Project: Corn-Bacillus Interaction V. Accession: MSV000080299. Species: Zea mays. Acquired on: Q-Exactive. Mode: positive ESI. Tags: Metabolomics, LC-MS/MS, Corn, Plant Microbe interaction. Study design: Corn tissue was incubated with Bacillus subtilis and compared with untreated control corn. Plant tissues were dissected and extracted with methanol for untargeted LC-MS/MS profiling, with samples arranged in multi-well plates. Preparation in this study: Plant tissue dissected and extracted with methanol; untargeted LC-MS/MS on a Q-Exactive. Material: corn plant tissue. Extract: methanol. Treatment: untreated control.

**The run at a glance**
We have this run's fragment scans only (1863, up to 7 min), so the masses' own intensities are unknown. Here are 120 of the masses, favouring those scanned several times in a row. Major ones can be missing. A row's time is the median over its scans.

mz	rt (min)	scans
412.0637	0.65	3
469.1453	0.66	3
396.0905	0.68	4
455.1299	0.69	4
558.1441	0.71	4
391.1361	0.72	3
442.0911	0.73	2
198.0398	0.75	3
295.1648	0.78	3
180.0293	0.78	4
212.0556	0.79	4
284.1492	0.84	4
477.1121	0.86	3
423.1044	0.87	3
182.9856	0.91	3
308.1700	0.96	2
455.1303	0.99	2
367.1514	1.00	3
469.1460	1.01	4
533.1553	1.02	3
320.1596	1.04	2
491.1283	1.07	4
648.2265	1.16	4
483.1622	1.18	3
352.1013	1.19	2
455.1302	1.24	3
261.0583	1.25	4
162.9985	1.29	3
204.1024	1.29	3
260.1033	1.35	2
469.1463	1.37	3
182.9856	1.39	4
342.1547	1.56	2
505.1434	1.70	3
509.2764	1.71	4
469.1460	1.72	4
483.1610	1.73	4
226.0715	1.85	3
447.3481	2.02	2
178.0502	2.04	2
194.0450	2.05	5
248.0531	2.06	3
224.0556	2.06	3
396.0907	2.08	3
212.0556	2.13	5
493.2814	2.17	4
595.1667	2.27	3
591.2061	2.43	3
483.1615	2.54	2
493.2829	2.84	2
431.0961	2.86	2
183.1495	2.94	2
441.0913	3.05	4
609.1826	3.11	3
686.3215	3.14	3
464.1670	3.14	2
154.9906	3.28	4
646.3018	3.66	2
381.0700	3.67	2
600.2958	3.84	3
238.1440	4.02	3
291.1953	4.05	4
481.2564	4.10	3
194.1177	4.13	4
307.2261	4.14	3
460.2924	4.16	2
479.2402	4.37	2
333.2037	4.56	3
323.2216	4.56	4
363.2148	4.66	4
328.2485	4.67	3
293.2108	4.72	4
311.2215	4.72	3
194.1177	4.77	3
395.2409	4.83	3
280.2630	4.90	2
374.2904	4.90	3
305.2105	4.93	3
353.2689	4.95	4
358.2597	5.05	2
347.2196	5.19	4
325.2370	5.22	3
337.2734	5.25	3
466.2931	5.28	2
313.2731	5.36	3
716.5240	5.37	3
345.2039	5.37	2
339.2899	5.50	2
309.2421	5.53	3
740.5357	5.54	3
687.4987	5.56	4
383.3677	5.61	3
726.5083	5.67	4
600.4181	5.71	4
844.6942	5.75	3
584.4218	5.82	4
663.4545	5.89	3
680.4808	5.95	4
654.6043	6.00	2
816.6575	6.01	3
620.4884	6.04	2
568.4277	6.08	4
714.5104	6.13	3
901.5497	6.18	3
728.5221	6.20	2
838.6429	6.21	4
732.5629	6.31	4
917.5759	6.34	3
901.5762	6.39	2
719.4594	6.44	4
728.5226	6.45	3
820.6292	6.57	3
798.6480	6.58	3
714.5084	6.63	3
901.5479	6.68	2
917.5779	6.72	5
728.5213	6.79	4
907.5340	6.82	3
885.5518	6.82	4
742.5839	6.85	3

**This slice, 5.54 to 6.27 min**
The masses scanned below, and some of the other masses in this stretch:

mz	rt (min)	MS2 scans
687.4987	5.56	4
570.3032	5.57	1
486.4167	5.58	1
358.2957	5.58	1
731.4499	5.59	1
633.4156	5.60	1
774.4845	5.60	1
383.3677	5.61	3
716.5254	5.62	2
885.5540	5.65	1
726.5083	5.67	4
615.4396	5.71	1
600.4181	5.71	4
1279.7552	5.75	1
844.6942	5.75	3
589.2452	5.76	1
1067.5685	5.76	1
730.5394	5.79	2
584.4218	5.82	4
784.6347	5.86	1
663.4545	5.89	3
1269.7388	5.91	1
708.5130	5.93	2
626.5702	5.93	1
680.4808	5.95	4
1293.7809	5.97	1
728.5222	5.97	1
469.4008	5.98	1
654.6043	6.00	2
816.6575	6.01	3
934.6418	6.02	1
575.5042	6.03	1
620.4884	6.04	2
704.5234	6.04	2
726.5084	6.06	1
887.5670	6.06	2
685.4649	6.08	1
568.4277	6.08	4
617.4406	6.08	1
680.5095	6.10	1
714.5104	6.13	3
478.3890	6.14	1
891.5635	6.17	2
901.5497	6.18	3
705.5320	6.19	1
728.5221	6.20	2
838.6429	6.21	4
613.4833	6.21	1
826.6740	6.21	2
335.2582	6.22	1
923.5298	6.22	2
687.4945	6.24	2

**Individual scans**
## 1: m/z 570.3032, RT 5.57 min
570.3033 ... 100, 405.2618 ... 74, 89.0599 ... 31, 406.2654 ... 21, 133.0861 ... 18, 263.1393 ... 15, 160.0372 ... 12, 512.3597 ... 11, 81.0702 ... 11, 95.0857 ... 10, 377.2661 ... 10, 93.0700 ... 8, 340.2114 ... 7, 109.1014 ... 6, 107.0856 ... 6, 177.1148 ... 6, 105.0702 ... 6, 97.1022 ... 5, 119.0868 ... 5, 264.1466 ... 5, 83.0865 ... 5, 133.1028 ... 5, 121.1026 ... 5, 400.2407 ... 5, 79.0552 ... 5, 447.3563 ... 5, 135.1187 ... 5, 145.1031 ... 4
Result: Fragments with one fitting formula: 133.0861 C6H13O3+, 109.1014 C8H13+, 107.0856 C8H11+, 105.0702 C8H9+, 95.0857 C7H11+, 93.0700 C7H9+, 89.0599 C4H9O2+, 81.0702 C6H9+. No formula scored well. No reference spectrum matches.

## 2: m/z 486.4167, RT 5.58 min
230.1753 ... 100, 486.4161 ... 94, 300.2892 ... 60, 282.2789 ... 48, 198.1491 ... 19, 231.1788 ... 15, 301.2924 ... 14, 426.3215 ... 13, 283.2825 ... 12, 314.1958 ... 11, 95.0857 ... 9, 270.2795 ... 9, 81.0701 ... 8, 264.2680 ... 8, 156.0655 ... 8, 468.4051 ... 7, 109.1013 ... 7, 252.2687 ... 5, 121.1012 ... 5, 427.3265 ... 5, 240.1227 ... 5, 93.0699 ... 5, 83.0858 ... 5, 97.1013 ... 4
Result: Tentatively the lipid Cer 28:1;O4 (C28H55NO5, [M+H]+).
Peak formulas, by exact mass: m/z 486.4161 precursor; m/z 468.4051 C28H54NO4+ (loss of H2O); m/z 300.2892 C18H38NO2+; m/z 282.2789 C18H36NO+; m/z 270.2795 C17H36NO+; m/z 264.2680 C18H34N+; m/z 252.2687 C17H34N+; m/z 230.1753 C12H24NO3+; m/z 198.1491 C11H20NO2+; m/z 156.0655 C7H10NO3+; m/z 121.1012 C9H13+; m/z 109.1013 C8H13+; m/z 97.1013 C7H13+; m/z 95.0857 C7H11+; m/z 93.0699 C7H9+; m/z 83.0858 C6H11+; m/z 81.0701 C6H9+

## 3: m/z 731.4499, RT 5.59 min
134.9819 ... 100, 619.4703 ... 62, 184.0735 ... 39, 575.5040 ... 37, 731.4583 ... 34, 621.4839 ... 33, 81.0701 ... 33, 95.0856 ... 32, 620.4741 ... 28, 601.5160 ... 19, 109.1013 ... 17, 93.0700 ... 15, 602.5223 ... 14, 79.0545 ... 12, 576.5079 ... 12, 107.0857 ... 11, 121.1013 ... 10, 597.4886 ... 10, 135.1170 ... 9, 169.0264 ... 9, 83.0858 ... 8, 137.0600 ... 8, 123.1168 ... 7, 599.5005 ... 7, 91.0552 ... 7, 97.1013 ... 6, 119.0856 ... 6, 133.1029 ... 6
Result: Fragments with one fitting formula: 135.1170 C10H15+, 123.1168 C9H15+, 121.1013 C9H13+, 119.0856 C9H11+, 109.1013 C8H13+, 107.0857 C8H11+, 97.1013 C7H13+, 95.0856 C7H11+, 93.0700 C7H9+, 83.0858 C6H11+, 81.0701 C6H9+, 79.0545 C6H7+. No formula scored well. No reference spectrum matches.

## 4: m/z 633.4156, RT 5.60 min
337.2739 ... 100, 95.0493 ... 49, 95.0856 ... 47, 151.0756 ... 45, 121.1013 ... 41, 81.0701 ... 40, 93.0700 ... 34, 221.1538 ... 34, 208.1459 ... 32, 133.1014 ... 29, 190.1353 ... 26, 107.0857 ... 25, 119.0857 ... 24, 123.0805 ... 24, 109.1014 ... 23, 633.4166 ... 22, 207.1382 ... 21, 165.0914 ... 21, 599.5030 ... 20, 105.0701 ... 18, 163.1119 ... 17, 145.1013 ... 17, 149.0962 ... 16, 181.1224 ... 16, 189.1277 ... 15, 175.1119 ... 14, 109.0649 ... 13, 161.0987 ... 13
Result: Tentative composition C31H62NaO11+. This ion alone may not settle the call.
Peak formulas, by exact mass: m/z 633.4166 precursor; m/z 337.2739 C21H37O3+; m/z 221.1538 C14H21O2+; m/z 208.1459 C13H20O2+•; m/z 207.1382 C13H19O2+; m/z 190.1353 C13H18O+•; m/z 189.1277 C13H17O+; m/z 181.1224 C11H17O2+; m/z 175.1119 C12H15O+; m/z 165.0914 C10H13O2+; m/z 163.1119 C11H15O+; m/z 151.0756 C9H11O2+; m/z 149.0962 C10H13O+; m/z 145.1013 C11H13+; m/z 133.1014 C10H13+; m/z 123.0805 C8H11O+; m/z 121.1013 C9H13+; m/z 119.0857 C9H11+; m/z 109.1014 C8H13+; m/z 109.0649 C7H9O+; m/z 107.0857 C8H11+; m/z 105.0701 C8H9+; m/z 95.0856 C7H11+; m/z 95.0493 C6H7O+; m/z 93.0700 C7H9+; m/z 81.0701 C6H9+

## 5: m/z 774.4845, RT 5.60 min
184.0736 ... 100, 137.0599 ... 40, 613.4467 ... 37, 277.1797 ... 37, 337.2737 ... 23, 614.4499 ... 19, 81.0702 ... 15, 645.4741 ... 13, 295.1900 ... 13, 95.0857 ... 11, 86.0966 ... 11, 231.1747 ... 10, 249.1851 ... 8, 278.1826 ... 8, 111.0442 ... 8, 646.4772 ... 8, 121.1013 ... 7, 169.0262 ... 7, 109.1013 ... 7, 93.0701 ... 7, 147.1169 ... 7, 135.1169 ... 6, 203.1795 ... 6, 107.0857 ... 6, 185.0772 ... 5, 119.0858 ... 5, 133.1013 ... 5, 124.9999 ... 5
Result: Fragments with one fitting formula: 147.1169 C11H15+, 135.1169 C10H15+, 133.1013 C10H13+, 121.1013 C9H13+, 119.0858 C9H11+, 111.0442 C6H7O2+, 109.1013 C8H13+, 107.0857 C8H11+, 95.0857 C7H11+, 93.0701 C7H9+, 86.0966 C5H12N+, 81.0702 C6H9+. No formula scored well. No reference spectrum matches.

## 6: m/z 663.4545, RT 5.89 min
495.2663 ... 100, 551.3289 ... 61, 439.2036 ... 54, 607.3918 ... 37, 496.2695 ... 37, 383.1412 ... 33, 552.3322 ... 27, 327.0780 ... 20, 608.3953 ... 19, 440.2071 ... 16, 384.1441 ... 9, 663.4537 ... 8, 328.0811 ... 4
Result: [M+H]+ of Tris(2,4-di-tert-butylphenyl)phosphate (C42H63O4P); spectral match. CC(C)(C)c1ccc(OP(=O)(Oc2ccc(C(C)(C)C)cc2C(C)(C)C)Oc2ccc(C(C)(C)C)cc2C(C)(C)C)c(C(C)(C)C)c1. (Organic acids and derivatives / Organic phosphoric acids and derivatives).
Peak formulas, by exact mass: m/z 663.4537 precursor; m/z 607.3918 C38H56O4P+ (loss of C4H8); m/z 551.3289 C34H48O4P+; m/z 495.2663 C30H40O4P+; m/z 439.2036 C26H32O4P+; m/z 383.1412 C22H24O4P+; m/z 327.0780 C18H16O4P+

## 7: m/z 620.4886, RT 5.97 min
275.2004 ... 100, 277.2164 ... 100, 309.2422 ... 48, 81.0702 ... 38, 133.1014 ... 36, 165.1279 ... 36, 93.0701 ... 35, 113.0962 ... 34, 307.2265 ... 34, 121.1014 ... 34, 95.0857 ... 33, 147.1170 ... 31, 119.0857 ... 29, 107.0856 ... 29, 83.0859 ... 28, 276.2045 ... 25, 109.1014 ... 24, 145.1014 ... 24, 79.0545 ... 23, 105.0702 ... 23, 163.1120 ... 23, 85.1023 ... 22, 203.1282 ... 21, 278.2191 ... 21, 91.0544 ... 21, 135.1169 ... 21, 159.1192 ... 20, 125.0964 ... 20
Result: Tentative composition C37H66NO6+. This ion alone may not settle the call.
Peak formulas, by exact mass: m/z 309.2422 C19H33O3+; m/z 307.2265 C19H31O3+; m/z 277.2164 C18H29O2+; m/z 275.2004 C18H27O2+; m/z 203.1282 C10H19O4+; m/z 165.1279 C11H17O+; m/z 163.1120 C11H15O+; m/z 147.1170 C11H15+; m/z 145.1014 C11H13+; m/z 135.1169 C10H15+; m/z 133.1014 C10H13+; m/z 125.0964 C8H13O+; m/z 121.1014 C9H13+; m/z 119.0857 C9H11+; m/z 113.0962 C7H13O+; m/z 109.1014 C8H13+; m/z 107.0856 C8H11+; m/z 105.0702 C8H9+; m/z 95.0857 C7H11+; m/z 93.0701 C7H9+; m/z 91.0544 C7H7+; m/z 83.0859 C6H11+; m/z 81.0702 C6H9+; m/z 79.0545 C6H7+

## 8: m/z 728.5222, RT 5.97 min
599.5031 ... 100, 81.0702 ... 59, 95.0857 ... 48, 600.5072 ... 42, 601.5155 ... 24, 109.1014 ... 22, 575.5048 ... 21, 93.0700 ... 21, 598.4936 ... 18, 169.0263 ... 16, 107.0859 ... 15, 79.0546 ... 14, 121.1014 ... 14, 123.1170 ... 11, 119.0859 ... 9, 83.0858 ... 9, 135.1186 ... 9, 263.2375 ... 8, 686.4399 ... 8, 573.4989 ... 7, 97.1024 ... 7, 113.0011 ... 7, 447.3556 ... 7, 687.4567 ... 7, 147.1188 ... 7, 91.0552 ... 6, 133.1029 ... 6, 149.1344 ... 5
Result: [M+NH4]+ of C40H71O8P; probably CCCCCC=CCC=CCCCCCCCC(=O)OCC(COP(=O)(O)OC)OC(=O)CCCCCCCC=CCC=CCCCCC or a near isomer.
Peak formulas, by exact mass: m/z 599.5031 C39H67O4+; m/z 598.4936 C35H69NO4P+; m/z 575.5048 C37H67O4+; m/z 573.4989 C34H70O4P+; m/z 263.2375 C18H31O+; m/z 169.0263 C4H10O5P+; m/z 123.1170 C9H15+; m/z 121.1014 C9H13+; m/z 119.0859 C9H11+; m/z 109.1014 C8H13+; m/z 107.0859 C8H11+; m/z 95.0857 C7H11+; m/z 93.0700 C7H9+; m/z 91.0552 C7H7+; m/z 83.0858 C6H11+; m/z 81.0702 C6H9+; m/z 79.0546 C6H7+

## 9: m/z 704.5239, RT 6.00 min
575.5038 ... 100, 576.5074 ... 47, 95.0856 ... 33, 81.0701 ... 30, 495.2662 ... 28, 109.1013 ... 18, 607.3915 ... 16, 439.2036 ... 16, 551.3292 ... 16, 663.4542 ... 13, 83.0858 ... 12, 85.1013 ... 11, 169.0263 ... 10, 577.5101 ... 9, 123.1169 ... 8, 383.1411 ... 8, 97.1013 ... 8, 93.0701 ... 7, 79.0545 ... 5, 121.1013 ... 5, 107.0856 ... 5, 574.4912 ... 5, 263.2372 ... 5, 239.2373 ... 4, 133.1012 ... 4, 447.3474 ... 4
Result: C38H75NO8P+; most likely C38H71O8P as [M+NH4]+. No structure assigned. Likely class: Glycerophospholipids.
Peak formulas, by exact mass: m/z 575.5038 C37H67O4+; m/z 263.2372 C18H31O+; m/z 239.2373 C16H31O+; m/z 169.0263 C4H10O5P+; m/z 133.1012 C10H13+; m/z 123.1169 C9H15+; m/z 121.1013 C9H13+; m/z 109.1013 C8H13+; m/z 107.0856 C8H11+; m/z 97.1013 C7H13+; m/z 95.0856 C7H11+; m/z 93.0701 C7H9+; m/z 85.1013 C6H13+; m/z 83.0858 C6H11+; m/z 81.0701 C6H9+; m/z 79.0545 C6H7+

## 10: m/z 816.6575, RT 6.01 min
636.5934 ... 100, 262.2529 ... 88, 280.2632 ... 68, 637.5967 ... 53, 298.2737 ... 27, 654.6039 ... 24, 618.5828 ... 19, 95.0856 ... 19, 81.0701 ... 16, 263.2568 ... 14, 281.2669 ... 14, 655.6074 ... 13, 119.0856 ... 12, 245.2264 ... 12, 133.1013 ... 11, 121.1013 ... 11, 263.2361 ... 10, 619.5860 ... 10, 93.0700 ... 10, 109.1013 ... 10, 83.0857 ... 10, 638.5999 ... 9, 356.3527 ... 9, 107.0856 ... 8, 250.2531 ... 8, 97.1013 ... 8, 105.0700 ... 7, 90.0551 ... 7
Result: C46H90NO10+; most likely C46H89NO10 as [M+H]+. No structure assigned.
Peak formulas, by exact mass: m/z 654.6039 C40H80NO5+; m/z 636.5934 C40H78NO4+; m/z 618.5828 C40H76NO3+; m/z 356.3527 C22H46NO2+; m/z 298.2737 C18H36NO2+; m/z 280.2632 C18H34NO+; m/z 263.2361 C18H31O+; m/z 262.2529 C18H32N+; m/z 250.2531 C17H32N+; m/z 245.2264 C18H29+; m/z 133.1013 C10H13+; m/z 121.1013 C9H13+; m/z 119.0856 C9H11+; m/z 109.1013 C8H13+; m/z 107.0856 C8H11+; m/z 105.0700 C8H9+; m/z 97.1013 C7H13+; m/z 95.0856 C7H11+; m/z 93.0700 C7H9+; m/z 90.0551 C3H8NO2+; m/z 83.0857 C6H11+; m/z 81.0701 C6H9+

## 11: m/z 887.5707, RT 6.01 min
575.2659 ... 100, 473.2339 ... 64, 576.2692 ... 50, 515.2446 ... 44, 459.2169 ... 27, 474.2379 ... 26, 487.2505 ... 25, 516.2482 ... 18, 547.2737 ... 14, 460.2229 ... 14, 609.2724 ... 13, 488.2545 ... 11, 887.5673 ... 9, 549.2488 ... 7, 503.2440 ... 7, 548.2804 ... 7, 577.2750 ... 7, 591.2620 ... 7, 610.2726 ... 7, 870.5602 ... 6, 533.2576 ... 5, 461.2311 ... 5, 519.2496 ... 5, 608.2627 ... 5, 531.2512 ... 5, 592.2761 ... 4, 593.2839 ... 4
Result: Tentative composition C55H75N4O6+.
Peak formulas, by exact mass: m/z 887.5673 precursor; m/z 609.2724 C35H37N4O6+; m/z 591.2620 C35H35N4O5+; m/z 575.2659 C35H35N4O4+; m/z 549.2488 C33H33N4O4+; m/z 548.2804 C36H38NO4+; m/z 547.2737 C36H37NO4+•; m/z 519.2496 C30H35N2O6+; m/z 460.2229 C27H30N3O4+

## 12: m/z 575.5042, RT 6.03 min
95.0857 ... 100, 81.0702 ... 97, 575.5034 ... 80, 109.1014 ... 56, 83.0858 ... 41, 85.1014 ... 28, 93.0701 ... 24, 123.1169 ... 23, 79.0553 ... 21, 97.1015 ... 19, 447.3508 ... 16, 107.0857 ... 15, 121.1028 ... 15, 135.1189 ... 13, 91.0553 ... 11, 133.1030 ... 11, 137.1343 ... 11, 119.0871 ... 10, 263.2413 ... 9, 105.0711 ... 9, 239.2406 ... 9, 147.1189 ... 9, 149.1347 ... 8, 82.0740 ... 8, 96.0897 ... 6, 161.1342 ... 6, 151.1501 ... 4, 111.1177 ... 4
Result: Tentative composition C37H67O4+. The call may need more than this one scan.
Peak formulas, by exact mass: m/z 575.5034 precursor; m/z 123.1169 C9H15+; m/z 111.1177 C8H15+; m/z 109.1014 C8H13+; m/z 107.0857 C8H11+; m/z 97.1015 C7H13+; m/z 95.0857 C7H11+; m/z 93.0701 C7H9+; m/z 91.0553 C7H7+; m/z 85.1014 C6H13+; m/z 83.0858 C6H11+; m/z 81.0702 C6H9+

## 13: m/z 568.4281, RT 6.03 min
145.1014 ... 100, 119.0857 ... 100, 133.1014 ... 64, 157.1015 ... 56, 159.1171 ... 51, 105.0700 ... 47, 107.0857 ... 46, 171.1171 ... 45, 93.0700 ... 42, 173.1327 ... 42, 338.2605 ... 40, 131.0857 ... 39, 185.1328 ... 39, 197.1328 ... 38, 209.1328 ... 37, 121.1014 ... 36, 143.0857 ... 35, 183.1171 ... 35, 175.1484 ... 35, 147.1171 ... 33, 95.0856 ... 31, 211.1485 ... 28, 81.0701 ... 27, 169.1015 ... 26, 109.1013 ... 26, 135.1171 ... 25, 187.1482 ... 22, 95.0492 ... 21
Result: Fragments with one fitting formula: 173.1327 C13H17+, 171.1171 C13H15+, 169.1015 C13H13+, 159.1171 C12H15+, 157.1015 C12H13+, 147.1171 C11H15+, 145.1014 C11H13+, 143.0857 C11H11+, 135.1171 C10H15+, 133.1014 C10H13+, 131.0857 C10H11+, 121.1014 C9H13+, 119.0857 C9H11+, 109.1013 C8H13+, 107.0857 C8H11+, 105.0700 C8H9+, 95.0856 C7H11+, 95.0492 C6H7O+, 93.0700 C7H9+, 81.0701 C6H9+. Formula candidates: C36H59NO2P+, score 0.15. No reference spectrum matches.

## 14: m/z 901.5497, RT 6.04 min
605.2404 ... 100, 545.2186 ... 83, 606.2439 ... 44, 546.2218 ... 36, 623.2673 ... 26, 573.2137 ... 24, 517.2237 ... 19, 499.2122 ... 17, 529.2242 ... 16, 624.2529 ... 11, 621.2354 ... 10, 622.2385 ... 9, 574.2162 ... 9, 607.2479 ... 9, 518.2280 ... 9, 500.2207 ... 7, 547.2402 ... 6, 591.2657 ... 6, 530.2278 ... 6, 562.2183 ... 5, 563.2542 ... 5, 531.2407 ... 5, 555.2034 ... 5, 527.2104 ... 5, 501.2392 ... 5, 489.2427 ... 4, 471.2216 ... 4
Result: C55H73N4O7+; most likely C55H72N4O7 as [M+H]+. No structure assigned. This scan alone may not settle the call.
Chance of each structure for C55H72N4O7 [M+H]+: C=Cc1c(C)c2cc3nc(c4c5[nH]c(cc6nc(cc1[nH]2)C(C=O)=C6CC)c(C)c5C(=O)C4(O)C(=O)OC)C(CCC(=O)OCC=C(C)CCCC(C)CCCC(C)CCCC(C)C)C3C: 0.18; other: 0.82
Peak formulas, by exact mass: m/z 621.2354 C35H33N4O7+; m/z 605.2404 C35H33N4O6+; m/z 573.2137 C34H29N4O5+; m/z 563.2542 C35H35N2O5+; m/z 545.2186 C33H29N4O4+; m/z 501.2392 C30H33N2O5+; m/z 489.2427 C34H33O3+

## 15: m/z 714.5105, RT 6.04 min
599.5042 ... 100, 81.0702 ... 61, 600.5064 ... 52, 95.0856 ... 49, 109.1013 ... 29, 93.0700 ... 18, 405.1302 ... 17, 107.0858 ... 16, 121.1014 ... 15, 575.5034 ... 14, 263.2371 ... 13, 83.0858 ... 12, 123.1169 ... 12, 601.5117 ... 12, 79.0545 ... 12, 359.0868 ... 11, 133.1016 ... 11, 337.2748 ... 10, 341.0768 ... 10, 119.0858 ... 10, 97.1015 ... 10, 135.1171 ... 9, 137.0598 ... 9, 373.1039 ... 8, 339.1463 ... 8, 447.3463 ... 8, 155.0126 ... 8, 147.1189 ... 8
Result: Tentative composition C39H73NO8P+.
Peak formulas, by exact mass: m/z 575.5034 C37H67O4+; m/z 447.3463 C28H47O4+; m/z 373.1039 C16H22O8P+; m/z 337.2748 C21H37O3+; m/z 263.2371 C18H31O+; m/z 137.0598 C8H9O2+; m/z 135.1171 C10H15+; m/z 133.1016 C10H13+; m/z 123.1169 C9H15+; m/z 121.1014 C9H13+; m/z 119.0858 C9H11+; m/z 109.1013 C8H13+; m/z 107.0858 C8H11+; m/z 97.1015 C7H13+; m/z 95.0856 C7H11+; m/z 93.0700 C7H9+; m/z 83.0858 C6H11+; m/z 81.0702 C6H9+; m/z 79.0545 C6H7+

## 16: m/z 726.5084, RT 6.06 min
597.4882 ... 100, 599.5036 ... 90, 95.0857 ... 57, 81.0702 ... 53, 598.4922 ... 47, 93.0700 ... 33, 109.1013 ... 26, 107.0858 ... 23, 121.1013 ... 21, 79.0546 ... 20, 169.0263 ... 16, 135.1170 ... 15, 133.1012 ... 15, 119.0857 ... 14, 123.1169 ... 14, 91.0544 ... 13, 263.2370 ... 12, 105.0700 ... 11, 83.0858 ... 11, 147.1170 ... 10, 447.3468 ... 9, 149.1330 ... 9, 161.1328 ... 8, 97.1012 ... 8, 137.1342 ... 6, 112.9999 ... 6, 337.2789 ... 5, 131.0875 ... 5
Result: [M+NH4]+ of C40H69O8P; a weak lead is CCC=CCC=CCC=CCCCCCCCC(=O)OC(COC(=O)CCCCCCCC=CCC=CCCCCC)COP(=O)(O)OC or something close to it. Likely class: Glycerophospholipids.
Peak formulas, by exact mass: m/z 599.5036 C39H67O4+; m/z 447.3468 C28H47O4+; m/z 263.2370 C18H31O+; m/z 169.0263 C4H10O5P+; m/z 161.1328 C12H17+; m/z 149.1330 C11H17+; m/z 147.1170 C11H15+; m/z 135.1170 C10H15+; m/z 133.1012 C10H13+; m/z 123.1169 C9H15+; m/z 121.1013 C9H13+; m/z 119.0857 C9H11+; m/z 112.9999 CH6O4P+; m/z 109.1013 C8H13+; m/z 107.0858 C8H11+; m/z 105.0700 C8H9+; m/z 97.1012 C7H13+; m/z 95.0857 C7H11+; m/z 93.0700 C7H9+; m/z 91.0544 C7H7+; m/z 83.0858 C6H11+; m/z 81.0702 C6H9+; m/z 79.0546 C6H7+

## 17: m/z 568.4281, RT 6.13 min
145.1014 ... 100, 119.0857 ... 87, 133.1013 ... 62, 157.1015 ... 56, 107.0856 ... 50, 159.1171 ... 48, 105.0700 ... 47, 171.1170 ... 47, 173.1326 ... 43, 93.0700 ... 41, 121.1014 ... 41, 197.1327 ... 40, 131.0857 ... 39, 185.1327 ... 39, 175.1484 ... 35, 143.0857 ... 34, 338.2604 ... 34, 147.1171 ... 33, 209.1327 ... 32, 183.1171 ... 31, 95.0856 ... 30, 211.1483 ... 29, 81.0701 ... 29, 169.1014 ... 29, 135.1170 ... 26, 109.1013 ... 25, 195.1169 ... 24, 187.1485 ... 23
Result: Fragments with one fitting formula: 173.1326 C13H17+, 171.1170 C13H15+, 169.1014 C13H13+, 159.1171 C12H15+, 157.1015 C12H13+, 147.1171 C11H15+, 145.1014 C11H13+, 143.0857 C11H11+, 135.1170 C10H15+, 133.1013 C10H13+, 131.0857 C10H11+, 121.1014 C9H13+, 119.0857 C9H11+, 109.1013 C8H13+, 107.0856 C8H11+, 105.0700 C8H9+, 95.0856 C7H11+, 93.0700 C7H9+, 81.0701 C6H9+. Formula candidates: C36H59NO2P+, score 0.15. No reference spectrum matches.

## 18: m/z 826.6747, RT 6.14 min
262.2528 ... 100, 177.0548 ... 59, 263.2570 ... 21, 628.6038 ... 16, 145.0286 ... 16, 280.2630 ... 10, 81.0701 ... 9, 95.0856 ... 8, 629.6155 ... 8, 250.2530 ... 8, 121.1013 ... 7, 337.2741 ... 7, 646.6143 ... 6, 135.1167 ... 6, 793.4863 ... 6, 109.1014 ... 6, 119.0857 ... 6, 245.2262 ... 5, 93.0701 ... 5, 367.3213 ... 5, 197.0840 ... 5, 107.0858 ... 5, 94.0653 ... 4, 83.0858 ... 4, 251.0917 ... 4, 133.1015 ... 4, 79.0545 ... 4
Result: C48H92NO9+; most likely C48H91NO9 as [M+H]+. No structure assigned. Likely class: Sphingolipids.
Peak formulas, by exact mass: m/z 646.6143 C42H80NO3+; m/z 628.6038 C42H78NO2+; m/z 367.3213 C23H43O3+; m/z 337.2741 C21H37O3+; m/z 280.2630 C18H34NO+; m/z 262.2528 C18H32N+; m/z 251.0917 C13H15O5+; m/z 250.2530 C17H32N+; m/z 245.2262 C18H29+; m/z 177.0548 C10H9O3+; m/z 145.0286 C9H5O2+; m/z 135.1167 C10H15+; m/z 133.1015 C10H13+; m/z 121.1013 C9H13+; m/z 119.0857 C9H11+; m/z 109.1014 C8H13+; m/z 107.0858 C8H11+; m/z 95.0856 C7H11+; m/z 94.0653 C6H8N+; m/z 93.0701 C7H9+; m/z 83.0858 C6H11+; m/z 81.0701 C6H9+; m/z 79.0545 C6H7+

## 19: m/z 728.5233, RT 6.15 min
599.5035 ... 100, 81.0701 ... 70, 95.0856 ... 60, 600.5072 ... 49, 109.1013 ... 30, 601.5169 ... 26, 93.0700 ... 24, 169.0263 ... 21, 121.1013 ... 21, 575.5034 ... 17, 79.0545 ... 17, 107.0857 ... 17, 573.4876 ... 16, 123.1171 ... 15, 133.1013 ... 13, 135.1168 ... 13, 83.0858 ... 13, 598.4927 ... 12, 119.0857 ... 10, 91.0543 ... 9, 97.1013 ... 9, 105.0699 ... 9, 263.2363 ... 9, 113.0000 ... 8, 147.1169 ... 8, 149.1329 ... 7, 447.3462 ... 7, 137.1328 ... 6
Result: Tentative composition C40H75NO8P+.
Peak formulas, by exact mass: m/z 601.5169 C39H69O4+; m/z 599.5035 C39H67O4+; m/z 575.5034 C37H67O4+; m/z 573.4876 C37H65O4+; m/z 447.3462 C28H47O4+; m/z 263.2363 C18H31O+; m/z 169.0263 C4H10O5P+; m/z 149.1329 C11H17+; m/z 147.1169 C11H15+; m/z 137.1328 C10H17+; m/z 135.1168 C10H15+; m/z 133.1013 C10H13+; m/z 123.1171 C9H15+; m/z 121.1013 C9H13+; m/z 119.0857 C9H11+; m/z 113.0000 CH6O4P+; m/z 109.1013 C8H13+; m/z 107.0857 C8H11+; m/z 105.0699 C8H9+; m/z 97.1013 C7H13+; m/z 95.0856 C7H11+; m/z 93.0700 C7H9+; m/z 91.0543 C7H7+; m/z 83.0858 C6H11+; m/z 81.0701 C6H9+; m/z 79.0545 C6H7+

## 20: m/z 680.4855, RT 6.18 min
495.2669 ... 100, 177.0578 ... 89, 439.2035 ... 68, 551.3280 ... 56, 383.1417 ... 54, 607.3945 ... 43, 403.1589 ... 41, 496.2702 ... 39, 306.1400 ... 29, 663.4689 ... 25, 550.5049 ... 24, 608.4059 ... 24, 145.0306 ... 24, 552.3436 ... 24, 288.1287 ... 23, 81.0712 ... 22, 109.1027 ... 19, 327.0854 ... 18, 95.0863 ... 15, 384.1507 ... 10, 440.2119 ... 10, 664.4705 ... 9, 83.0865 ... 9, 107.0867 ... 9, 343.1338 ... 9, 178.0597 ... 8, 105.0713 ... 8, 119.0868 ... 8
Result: This mass peaks at the same time as that of scan 6, and together they fit one molecule, C42H63O4P, as [M+H]+ there and [M+NH4]+ here. From this scan alone: Fragments with one fitting formula: 95.0863 C7H11+. No formula scored well. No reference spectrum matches.

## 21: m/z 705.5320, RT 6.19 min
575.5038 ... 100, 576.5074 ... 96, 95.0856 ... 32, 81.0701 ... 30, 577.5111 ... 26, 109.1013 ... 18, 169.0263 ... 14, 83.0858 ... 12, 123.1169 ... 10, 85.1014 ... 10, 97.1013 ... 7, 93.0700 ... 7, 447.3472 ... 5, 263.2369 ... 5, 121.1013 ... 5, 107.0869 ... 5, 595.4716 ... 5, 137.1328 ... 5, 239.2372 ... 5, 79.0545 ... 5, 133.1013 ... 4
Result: Fragments with one fitting formula: 123.1169 C9H15+, 121.1013 C9H13+, 109.1013 C8H13+, 97.1013 C7H13+, 95.0856 C7H11+, 93.0700 C7H9+, 85.1014 C6H13+, 83.0858 C6H11+, 81.0701 C6H9+. No formula scored well. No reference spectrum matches.

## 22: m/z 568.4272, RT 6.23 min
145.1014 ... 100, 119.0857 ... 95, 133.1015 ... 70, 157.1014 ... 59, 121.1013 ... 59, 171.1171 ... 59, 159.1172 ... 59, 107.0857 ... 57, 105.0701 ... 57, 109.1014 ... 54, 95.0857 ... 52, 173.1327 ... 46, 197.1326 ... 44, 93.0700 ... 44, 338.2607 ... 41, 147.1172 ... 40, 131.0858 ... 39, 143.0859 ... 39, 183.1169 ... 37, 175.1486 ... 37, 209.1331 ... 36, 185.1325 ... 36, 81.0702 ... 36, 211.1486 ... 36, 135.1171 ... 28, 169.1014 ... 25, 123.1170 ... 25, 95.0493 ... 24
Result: Fragments with one fitting formula: 173.1327 C13H17+, 171.1171 C13H15+, 169.1014 C13H13+, 159.1172 C12H15+, 157.1014 C12H13+, 147.1172 C11H15+, 145.1014 C11H13+, 143.0859 C11H11+, 135.1171 C10H15+, 133.1015 C10H13+, 131.0858 C10H11+, 123.1170 C9H15+, 121.1013 C9H13+, 119.0857 C9H11+, 109.1014 C8H13+, 107.0857 C8H11+, 105.0701 C8H9+, 95.0857 C7H11+, 95.0493 C6H7O+, 93.0700 C7H9+, 81.0702 C6H9+. Formula candidates: C36H59NO2P+, score 0.13. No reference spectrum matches.

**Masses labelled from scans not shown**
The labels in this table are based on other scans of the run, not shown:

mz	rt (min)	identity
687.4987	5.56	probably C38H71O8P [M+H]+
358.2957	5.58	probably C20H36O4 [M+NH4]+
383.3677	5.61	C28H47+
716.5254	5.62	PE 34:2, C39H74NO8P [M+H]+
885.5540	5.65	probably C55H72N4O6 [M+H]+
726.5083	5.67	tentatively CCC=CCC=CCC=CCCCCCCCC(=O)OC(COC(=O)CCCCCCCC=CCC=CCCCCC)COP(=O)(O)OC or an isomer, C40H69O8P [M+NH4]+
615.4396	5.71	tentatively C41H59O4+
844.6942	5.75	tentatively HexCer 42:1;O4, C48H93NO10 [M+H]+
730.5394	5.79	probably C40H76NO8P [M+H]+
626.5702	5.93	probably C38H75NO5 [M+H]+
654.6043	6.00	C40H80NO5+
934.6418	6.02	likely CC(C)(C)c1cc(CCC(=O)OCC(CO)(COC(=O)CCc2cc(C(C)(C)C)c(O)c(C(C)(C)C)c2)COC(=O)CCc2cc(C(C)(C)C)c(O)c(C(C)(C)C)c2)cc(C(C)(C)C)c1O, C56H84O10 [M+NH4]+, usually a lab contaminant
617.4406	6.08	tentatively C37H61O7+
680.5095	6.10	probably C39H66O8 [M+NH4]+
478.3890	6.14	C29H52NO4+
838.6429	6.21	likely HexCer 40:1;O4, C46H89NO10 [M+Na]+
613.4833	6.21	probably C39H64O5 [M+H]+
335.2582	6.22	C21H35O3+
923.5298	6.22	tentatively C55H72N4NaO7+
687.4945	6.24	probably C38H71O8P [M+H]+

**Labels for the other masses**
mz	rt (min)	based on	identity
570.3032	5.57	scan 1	no label
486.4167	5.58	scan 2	tentatively Cer 28:1;O4, C28H55NO5 [M+H]+
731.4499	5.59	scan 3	no label
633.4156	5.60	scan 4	tentatively C31H62NaO11+
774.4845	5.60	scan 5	no label
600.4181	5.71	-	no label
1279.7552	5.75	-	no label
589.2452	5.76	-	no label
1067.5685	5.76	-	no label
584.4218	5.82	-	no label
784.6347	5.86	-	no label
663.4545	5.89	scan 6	putatively Tris(2,4-di-tert-butylphenyl)phosphate, C42H63O4P [M+H]+, usually a lab contaminant
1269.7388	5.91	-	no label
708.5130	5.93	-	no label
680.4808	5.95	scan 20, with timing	probably [M+NH4]+ of the molecule that gives 663.4545 (putatively Tris(2,4-di-tert-butylphenyl)phosphate), usually a lab contaminant
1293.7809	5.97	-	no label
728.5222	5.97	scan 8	likely CCCCCC=CCC=CCCCCCCCC(=O)OCC(COP(=O)(O)OC)OC(=O)CCCCCCCC=CCC=CCCCCC or an isomer, C40H71O8P [M+NH4]+
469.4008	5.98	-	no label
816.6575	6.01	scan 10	probably C46H89NO10 [M+H]+
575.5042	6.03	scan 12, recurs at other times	tentatively C37H67O4+ (perhaps background, or a peak's tail)
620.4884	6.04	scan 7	tentatively C37H66NO6+
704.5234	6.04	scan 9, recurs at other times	probably C38H71O8P [M+NH4]+ (perhaps background, or a peak's tail)
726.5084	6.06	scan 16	tentatively CCC=CCC=CCC=CCCCCCCCC(=O)OC(COC(=O)CCCCCCCC=CCC=CCCCCC)COP(=O)(O)OC or an isomer, C40H69O8P [M+NH4]+
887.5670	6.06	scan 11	tentatively C55H75N4O6+
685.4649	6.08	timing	probably [M+Na]+ of the molecule that gives 680.5095 (C39H66O8)
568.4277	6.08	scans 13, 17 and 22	no label
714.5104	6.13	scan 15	tentatively C39H73NO8P+
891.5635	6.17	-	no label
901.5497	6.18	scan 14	probably C55H72N4O7 [M+H]+
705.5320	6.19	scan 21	no label
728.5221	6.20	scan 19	tentatively C40H75NO8P+
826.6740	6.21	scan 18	probably C48H91NO9 [M+H]+

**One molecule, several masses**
- At 5.89 min, 2 masses probably come from one molecule, putatively Tris(2,4-di-tert-butylphenyl)phosphate (C42H63O4P), usually a lab contaminant: 663.4545 [M+H]+ and 680.4808 [M+NH4]+.
- At 6.10 min, 2 masses probably come from one molecule, C39H66O8: 680.5095 [M+NH4]+ and 685.4649 [M+Na]+.